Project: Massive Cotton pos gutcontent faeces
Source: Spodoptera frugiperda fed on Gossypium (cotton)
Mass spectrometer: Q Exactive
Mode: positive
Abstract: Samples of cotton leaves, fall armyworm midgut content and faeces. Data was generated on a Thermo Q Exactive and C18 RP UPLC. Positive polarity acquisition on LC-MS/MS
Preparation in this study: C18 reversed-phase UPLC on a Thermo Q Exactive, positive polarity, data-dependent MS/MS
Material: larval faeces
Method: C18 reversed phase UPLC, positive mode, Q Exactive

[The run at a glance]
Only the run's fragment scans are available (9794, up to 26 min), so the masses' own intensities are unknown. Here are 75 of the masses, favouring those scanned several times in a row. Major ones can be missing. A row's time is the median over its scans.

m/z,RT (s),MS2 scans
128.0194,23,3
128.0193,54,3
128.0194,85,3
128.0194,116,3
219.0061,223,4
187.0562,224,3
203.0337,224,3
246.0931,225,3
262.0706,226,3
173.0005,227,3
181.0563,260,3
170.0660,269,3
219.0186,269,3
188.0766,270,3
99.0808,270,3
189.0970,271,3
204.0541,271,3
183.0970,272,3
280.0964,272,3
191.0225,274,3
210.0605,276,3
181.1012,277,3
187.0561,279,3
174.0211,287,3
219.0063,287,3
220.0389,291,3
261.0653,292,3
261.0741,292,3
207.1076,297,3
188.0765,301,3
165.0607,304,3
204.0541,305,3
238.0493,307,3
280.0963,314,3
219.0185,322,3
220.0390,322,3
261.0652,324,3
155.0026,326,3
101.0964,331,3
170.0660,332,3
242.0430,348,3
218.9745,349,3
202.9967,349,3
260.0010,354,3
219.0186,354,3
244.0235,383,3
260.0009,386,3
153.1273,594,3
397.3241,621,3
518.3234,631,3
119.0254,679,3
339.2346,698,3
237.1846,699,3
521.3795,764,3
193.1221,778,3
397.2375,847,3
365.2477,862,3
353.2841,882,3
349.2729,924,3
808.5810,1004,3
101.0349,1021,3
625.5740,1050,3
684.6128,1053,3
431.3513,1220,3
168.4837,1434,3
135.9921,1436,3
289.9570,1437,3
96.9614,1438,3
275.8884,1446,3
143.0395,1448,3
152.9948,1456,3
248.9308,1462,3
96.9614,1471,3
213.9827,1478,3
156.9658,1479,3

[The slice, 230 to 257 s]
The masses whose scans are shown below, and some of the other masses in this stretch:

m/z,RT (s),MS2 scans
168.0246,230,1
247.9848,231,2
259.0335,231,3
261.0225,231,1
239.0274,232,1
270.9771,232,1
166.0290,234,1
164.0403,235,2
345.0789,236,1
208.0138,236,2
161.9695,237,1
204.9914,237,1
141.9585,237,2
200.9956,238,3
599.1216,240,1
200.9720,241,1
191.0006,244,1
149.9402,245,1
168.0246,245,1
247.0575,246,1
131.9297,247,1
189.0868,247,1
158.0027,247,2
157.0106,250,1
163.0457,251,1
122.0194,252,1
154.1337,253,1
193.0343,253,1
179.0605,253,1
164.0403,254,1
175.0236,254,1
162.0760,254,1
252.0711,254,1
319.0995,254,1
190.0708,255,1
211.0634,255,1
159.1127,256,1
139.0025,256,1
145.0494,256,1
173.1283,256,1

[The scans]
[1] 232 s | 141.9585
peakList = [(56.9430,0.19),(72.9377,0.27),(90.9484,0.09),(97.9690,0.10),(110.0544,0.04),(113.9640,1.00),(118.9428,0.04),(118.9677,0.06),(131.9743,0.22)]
Likely inorganic or metal-containing ion.

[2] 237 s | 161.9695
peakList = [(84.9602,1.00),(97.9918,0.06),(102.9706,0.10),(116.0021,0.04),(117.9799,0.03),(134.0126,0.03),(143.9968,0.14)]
Likely inorganic or metal-containing ion.

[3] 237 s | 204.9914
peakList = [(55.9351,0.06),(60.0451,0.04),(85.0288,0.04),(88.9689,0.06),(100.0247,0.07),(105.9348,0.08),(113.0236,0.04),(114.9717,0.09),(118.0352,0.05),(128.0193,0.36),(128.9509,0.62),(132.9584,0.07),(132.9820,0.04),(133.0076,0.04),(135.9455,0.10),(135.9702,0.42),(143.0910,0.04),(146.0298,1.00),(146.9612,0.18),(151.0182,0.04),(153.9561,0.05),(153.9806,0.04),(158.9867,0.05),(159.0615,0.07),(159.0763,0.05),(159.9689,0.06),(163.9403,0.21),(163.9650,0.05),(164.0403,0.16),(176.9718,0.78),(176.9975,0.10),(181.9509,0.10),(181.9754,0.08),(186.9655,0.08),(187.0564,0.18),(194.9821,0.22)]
Likely inorganic or metal-containing ion.

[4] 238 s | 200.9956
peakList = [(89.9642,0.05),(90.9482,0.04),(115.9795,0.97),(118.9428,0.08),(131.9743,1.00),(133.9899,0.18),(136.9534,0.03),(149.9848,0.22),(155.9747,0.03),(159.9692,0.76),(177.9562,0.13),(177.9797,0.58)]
Likely inorganic or metal-containing ion.

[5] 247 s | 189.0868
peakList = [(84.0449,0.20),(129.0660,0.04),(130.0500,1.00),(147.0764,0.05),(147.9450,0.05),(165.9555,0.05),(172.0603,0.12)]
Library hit: Aceglutamide; C7H12N2O4; [M+H]+; CC(=O)NC(CCC(N)=O)C(=O)O. Compound class: Carboxylic acids and derivatives.
Assigned peaks:
  m/z 172.0603 C7H10NO4+ (NH3 lost)
  m/z 147.0764 C5H11N2O3+ (C2H2O lost)
  m/z 130.0500 C5H8NO3+ (C2H5NO lost)
  m/z 129.0660 C5H9N2O2+ (C2H4O2 lost)
  m/z 84.0449 C4H6NO+ (C3H7NO3 lost)

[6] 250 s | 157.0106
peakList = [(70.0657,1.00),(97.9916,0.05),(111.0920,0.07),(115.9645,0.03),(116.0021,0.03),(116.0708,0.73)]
No annotation.

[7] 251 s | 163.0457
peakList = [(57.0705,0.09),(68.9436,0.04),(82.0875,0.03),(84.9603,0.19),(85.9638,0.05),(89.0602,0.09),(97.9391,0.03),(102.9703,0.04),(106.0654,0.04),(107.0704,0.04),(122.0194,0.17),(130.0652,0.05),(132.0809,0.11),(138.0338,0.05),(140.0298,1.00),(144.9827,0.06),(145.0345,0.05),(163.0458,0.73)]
Low-mass fragments fit 130.0652 C9H8N+.

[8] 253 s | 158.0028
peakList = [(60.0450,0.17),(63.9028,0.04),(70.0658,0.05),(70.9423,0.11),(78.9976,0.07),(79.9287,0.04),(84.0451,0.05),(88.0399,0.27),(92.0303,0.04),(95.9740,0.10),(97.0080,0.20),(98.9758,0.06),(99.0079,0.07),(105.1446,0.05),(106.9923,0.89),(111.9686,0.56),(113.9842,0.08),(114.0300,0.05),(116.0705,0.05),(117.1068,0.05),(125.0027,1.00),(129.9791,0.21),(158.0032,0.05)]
Low-mass fragments fit 99.0079 C4H3O3+.

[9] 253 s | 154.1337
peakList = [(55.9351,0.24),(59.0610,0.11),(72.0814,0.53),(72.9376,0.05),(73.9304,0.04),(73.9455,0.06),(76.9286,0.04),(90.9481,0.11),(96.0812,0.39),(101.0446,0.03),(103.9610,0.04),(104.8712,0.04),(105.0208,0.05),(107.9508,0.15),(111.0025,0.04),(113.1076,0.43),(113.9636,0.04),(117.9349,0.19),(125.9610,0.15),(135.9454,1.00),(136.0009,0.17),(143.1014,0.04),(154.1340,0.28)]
Ion formula C8H16N3+; adduct and structure open. This ion alone may not settle the call.

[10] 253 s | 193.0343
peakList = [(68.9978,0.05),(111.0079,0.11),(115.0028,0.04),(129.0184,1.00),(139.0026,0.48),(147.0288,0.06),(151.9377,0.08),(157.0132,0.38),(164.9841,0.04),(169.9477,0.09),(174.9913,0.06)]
C6H8O7, seen as [M+H]+. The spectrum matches Citric acid, O=C(O)CC(O)(CC(=O)O)C(=O)O (MSI level 2). Compound class: Organic acids and derivatives / Carboxylic acids and derivatives.
Assigned peaks:
  m/z 157.0132 C6H5O5+ (2 H2O lost)
  m/z 147.0288 C5H7O5+ (CH2O2 lost)
  m/z 129.0184 C5H5O4+ (CH2O2 + H2O lost)
  m/z 115.0028 C4H3O4+ (C2H6O3 lost)
  m/z 111.0079 C5H3O3+
  m/z 68.9978 C3HO2+ (C3H8O5 lost)

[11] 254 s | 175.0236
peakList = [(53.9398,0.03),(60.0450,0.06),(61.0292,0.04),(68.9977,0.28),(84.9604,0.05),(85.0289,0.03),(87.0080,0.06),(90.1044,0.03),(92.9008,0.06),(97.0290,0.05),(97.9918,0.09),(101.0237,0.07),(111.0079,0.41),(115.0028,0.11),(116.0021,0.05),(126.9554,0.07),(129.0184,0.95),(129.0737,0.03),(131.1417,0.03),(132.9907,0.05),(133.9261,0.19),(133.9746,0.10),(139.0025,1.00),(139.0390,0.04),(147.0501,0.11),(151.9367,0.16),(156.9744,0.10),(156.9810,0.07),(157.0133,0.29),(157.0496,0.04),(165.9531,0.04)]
Comes out with scan 10, and together they fit one molecule, C6H8O7, as [M+H]+ there and [M+H-H2O]+ here. [M+H-H2O]+ of C6H8O7; best candidate, uncertain: Citric acid, O=C(O)CC(O)(CC(=O)O)C(=O)O.
Assigned peaks:
  m/z 157.0133 C6H5O5+ (H2O lost)
  m/z 129.0184 C5H5O4+ (CH2O2 lost)
  m/z 115.0028 C4H3O4+ (C2H4O2 lost)
  m/z 111.0079 C5H3O3+ (CH2O2 + H2O lost)
  m/z 101.0237 C4H5O3+ (C2H2O3 lost)
  m/z 97.0290 C5H5O2+ (CH2O4 lost)
  m/z 87.0080 C3H3O3+ (C3H4O3 lost)
  m/z 68.9977 C3HO2+ (C3H6O4 lost)
  m/z 61.0292 C2H5O2+ (C4H2O4 lost)
Ranked candidates:
  Citric acid, O=C(O)CC(O)(CC(=O)O)C(=O)O as [M+H-H2O]+: 0.64
  Aconitic acid, O=C(O)C=C(CC(=O)O)C(=O)O as [M+H]+: 0.08
  not listed: 0.28

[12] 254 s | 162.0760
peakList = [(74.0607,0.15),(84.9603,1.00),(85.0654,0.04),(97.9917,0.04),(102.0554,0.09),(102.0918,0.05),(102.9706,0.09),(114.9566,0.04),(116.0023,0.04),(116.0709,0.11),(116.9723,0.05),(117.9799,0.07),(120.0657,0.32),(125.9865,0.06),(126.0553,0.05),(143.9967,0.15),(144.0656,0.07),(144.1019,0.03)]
Likely formula C6H11NO4 ([M+H]+, ion C6H12NO4+). Much of the strong signal is not assigned to this ion.

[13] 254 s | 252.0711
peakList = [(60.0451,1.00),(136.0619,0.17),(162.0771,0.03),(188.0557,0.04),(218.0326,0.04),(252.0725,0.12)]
Likely formula C8H13NO8 ([M+H]+, ion C8H14NO8+).
Assigned peaks:
  m/z 252.0725 C8H14NO8+ precursor
  m/z 188.0557 C7H10NO5+ (CH2O2 + H2O lost)
  m/z 60.0451 C2H6NO+ (C6H8O7 lost)

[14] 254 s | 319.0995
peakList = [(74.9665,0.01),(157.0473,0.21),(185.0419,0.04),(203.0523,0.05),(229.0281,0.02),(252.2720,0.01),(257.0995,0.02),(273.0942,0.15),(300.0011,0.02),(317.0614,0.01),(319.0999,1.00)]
Likely formula C11H20O9 ([M+Na]+, ion C11H20NaO9+).
Assigned peaks:
  m/z 319.0999 C11H20NaO9+ precursor
  m/z 273.0942 C10H18NaO7+ (CH2O2 lost)
  m/z 257.0995 C10H18NaO6+ (CH2O3 lost)
  m/z 203.0523 C6H12NaO6+ (C5H8O3 lost)
  m/z 185.0419 C6H10NaO5+ (C5H10O4 lost)
  m/z 157.0473 C5H10NaO4+ (C6H10O5 lost)

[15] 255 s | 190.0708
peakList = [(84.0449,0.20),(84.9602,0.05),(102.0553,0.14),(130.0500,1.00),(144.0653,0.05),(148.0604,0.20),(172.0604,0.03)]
[M+H]+, C7H11NO5, CC(O)=NC(CCC(=O)O)C(=O)O, N-acetyl-dl-glutamic acid [level 2]. Belongs to Organic acids and derivatives > Carboxylic acids and derivatives.
Assigned peaks:
  m/z 172.0604 C7H10NO4+ (H2O lost)
  m/z 148.0604 C5H10NO4+ (C2H2O lost)
  m/z 144.0653 C6H10NO3+ (CH2O2 lost)
  m/z 130.0500 C5H8NO3+ from *CC(N=C(C)O)C(=O)O
  m/z 102.0553 C4H8NO2+ (C3H4O3 lost)
  m/z 84.0449 C4H6NO+ (C3H6O4 lost)

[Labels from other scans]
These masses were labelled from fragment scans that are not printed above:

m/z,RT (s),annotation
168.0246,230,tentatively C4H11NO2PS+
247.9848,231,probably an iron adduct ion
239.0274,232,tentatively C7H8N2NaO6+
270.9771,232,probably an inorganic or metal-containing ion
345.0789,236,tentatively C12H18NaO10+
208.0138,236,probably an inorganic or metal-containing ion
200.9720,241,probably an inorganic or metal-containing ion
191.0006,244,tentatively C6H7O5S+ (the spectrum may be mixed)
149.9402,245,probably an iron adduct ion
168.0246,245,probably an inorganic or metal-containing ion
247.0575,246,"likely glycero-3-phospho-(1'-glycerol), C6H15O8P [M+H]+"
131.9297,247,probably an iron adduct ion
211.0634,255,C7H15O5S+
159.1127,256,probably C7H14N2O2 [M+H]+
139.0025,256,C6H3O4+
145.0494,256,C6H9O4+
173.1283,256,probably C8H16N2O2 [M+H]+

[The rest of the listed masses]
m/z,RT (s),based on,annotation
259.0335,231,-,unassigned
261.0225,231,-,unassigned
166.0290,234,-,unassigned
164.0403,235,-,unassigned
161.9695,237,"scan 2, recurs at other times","probably an inorganic or metal-containing ion (perhaps background, or a peak's tail)"
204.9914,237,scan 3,probably an inorganic or metal-containing ion
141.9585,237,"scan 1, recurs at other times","probably an inorganic or metal-containing ion (perhaps background, or a peak's tail)"
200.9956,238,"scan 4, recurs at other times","probably an inorganic or metal-containing ion (perhaps background, or a peak's tail)"
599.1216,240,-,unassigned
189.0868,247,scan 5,"putatively Aceglutamide, C7H12N2O4 [M+H]+"
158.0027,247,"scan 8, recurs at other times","unassigned (perhaps background, or a peak's tail)"
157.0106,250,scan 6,unassigned
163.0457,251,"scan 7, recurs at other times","unassigned (perhaps background, or a peak's tail)"
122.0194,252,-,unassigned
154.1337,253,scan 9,probably C8H16N3+
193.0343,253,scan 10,"putatively Citric acid, C6H8O7 [M+H]+"
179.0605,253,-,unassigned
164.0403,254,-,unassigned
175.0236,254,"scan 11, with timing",probably [M+H-H2O]+ of the molecule that gives 193.0343 (putatively Citric acid)
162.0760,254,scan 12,probably C6H11NO4 [M+H]+ (the spectrum may be mixed)
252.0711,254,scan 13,probably C8H13NO8 [M+H]+
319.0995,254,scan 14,probably C11H20O9 [M+Na]+
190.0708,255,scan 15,"putatively N-acetyl-dl-glutamic acid, C7H11NO5 [M+H]+"

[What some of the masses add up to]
- At 253 s, 2 masses probably come from one molecule, putatively Citric acid (C6H8O7): 193.0343 [M+H]+ and 175.0236 [M+H-H2O]+.